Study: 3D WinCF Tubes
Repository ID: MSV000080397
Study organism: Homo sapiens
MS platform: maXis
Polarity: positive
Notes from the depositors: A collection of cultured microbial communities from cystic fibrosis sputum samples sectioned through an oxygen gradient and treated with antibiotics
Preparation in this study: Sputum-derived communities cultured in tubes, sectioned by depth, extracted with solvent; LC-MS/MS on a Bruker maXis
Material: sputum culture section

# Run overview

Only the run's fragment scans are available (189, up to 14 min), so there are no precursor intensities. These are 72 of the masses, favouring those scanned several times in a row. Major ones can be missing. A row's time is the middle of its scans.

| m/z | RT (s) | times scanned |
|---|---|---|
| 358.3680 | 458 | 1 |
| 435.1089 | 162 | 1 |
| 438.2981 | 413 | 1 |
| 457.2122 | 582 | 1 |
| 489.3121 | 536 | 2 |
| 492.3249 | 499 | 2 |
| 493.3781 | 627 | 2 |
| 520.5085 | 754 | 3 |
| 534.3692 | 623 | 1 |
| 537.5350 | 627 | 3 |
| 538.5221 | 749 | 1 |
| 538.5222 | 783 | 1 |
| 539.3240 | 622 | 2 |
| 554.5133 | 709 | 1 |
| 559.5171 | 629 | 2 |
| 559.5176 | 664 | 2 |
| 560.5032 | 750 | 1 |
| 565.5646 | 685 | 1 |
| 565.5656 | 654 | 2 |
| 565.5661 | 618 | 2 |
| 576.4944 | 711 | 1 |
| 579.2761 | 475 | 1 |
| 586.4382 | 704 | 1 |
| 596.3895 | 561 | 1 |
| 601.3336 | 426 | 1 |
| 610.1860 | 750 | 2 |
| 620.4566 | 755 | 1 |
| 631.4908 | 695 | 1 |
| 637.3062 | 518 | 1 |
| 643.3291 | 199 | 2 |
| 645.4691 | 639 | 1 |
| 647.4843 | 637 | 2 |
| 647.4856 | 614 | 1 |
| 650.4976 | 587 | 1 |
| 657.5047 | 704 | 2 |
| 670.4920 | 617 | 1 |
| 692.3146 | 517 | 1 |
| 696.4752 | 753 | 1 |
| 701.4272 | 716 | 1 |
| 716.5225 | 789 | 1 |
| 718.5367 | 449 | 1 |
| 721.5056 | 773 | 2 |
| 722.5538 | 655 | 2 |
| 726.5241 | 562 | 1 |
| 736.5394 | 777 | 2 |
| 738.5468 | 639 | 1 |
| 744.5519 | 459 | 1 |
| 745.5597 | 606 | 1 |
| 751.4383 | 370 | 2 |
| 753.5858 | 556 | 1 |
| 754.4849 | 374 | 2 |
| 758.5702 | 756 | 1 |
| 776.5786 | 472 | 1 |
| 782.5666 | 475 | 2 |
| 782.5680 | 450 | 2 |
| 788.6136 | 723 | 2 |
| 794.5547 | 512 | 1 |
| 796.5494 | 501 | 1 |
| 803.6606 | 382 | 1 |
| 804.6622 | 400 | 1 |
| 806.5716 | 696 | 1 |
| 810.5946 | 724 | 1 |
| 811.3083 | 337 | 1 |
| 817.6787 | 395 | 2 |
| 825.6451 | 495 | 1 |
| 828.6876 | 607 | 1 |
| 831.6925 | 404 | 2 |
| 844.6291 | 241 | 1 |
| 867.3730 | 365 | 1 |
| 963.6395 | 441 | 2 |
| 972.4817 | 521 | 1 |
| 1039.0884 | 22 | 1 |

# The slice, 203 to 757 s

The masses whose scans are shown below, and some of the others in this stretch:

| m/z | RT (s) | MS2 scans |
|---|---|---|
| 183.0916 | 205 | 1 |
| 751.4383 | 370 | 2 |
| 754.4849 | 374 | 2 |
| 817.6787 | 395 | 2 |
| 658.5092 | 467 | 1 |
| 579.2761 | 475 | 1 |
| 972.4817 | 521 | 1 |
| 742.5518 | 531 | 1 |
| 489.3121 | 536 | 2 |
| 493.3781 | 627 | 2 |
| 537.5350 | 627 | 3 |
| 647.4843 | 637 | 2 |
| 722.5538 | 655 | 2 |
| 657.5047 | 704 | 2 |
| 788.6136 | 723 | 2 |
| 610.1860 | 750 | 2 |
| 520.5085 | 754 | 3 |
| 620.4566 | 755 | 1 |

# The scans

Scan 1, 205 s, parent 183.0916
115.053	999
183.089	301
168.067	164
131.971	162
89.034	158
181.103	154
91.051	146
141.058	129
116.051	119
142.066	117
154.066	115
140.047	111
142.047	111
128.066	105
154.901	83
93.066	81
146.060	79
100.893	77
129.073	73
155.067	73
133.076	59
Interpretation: [M+H]+ of C12H10N2, probably Harman, Cc1nccc2c1[nH]c1ccccc12. This scan alone may not settle the call. (p = 0.86).
Ranked candidates for C12H10N2 [M+H]+: Harman, Cc1nccc2c1[nH]c1ccccc12: 0.86; something else: 0.14
Assigned peaks: 183.089 C12H11N2+ precursor; 154.066 C11H8N+; 142.066 C10H8N+; 133.076 C8H9N2+; 115.053 C9H7+

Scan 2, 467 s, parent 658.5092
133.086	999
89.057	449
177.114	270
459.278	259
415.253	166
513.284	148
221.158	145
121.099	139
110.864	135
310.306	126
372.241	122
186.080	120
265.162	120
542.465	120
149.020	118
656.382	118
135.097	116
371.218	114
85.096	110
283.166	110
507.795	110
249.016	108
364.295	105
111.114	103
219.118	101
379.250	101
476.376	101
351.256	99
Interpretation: Best ion formula, uncertain: C33H72NO11+.

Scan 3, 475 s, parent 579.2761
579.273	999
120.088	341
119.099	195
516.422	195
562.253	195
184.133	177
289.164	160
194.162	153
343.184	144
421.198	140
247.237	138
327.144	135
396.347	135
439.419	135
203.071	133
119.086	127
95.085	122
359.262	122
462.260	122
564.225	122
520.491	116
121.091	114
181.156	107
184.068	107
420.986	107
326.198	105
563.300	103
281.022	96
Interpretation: Fragments with one fitting formula: 119.086 C9H11+, 95.085 C7H11+. No formula scored well. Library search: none.

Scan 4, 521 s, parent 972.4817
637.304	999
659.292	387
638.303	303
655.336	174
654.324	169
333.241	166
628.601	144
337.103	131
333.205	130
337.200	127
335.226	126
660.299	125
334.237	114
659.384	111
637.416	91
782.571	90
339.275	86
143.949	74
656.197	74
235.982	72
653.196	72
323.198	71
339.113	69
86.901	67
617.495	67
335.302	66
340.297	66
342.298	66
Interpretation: Best ion formula, uncertain: C47H74NO20+. (p = 0.58).
Assigned peaks: 659.384 C30H59O15+; 656.197 C25H38NO19+; 655.336 C26H55O18+; 638.303 C28H48NO15+; 637.416 C32H61O12+; 637.304 C29H49O15+; 342.298 C20H40NO3+; 339.113 C27H15+; 337.200 C19H29O5+; 337.103 C20H17O5+; 334.237 C20H32NO3+; 333.241 C21H33O3+; 333.205 C20H29O4+; 323.198 C22H27O2+

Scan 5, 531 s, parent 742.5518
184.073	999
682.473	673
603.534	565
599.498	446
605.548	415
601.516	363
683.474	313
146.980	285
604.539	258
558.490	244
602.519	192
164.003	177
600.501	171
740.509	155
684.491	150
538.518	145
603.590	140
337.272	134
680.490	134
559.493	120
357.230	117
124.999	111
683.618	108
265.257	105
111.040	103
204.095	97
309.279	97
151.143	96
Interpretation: No formula scored well. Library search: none.

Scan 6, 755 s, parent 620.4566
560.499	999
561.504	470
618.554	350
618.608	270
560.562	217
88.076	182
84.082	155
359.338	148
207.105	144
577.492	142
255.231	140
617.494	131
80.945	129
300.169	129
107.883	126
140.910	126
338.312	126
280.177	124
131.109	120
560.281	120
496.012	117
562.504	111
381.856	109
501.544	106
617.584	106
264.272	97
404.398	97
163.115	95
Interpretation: Fragments with one fitting formula: 88.076 C4H10NO+, 84.082 C5H10N+. Commonly read as 84.082 (lysine or pipecolate immonium), though other structures fit. No formula scored well. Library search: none.

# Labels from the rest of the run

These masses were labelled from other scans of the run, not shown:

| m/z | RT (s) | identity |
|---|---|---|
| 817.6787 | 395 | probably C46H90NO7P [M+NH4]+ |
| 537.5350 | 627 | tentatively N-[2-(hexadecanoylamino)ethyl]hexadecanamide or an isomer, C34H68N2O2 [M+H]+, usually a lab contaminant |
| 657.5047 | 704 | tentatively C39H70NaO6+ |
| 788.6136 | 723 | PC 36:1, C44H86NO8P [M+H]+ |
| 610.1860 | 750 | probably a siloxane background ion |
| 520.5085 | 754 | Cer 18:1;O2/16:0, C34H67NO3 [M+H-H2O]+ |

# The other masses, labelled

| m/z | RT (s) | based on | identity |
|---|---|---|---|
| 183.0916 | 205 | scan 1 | likely Harman, C12H10N2 [M+H]+ |
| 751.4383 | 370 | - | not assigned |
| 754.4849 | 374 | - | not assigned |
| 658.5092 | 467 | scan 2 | tentatively C33H72NO11+ |
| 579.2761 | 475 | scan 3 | not assigned |
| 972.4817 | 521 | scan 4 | tentatively C47H74NO20+ |
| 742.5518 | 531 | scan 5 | not assigned |
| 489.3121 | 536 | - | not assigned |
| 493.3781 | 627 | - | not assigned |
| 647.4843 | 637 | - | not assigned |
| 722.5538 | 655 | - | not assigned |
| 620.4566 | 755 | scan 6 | not assigned |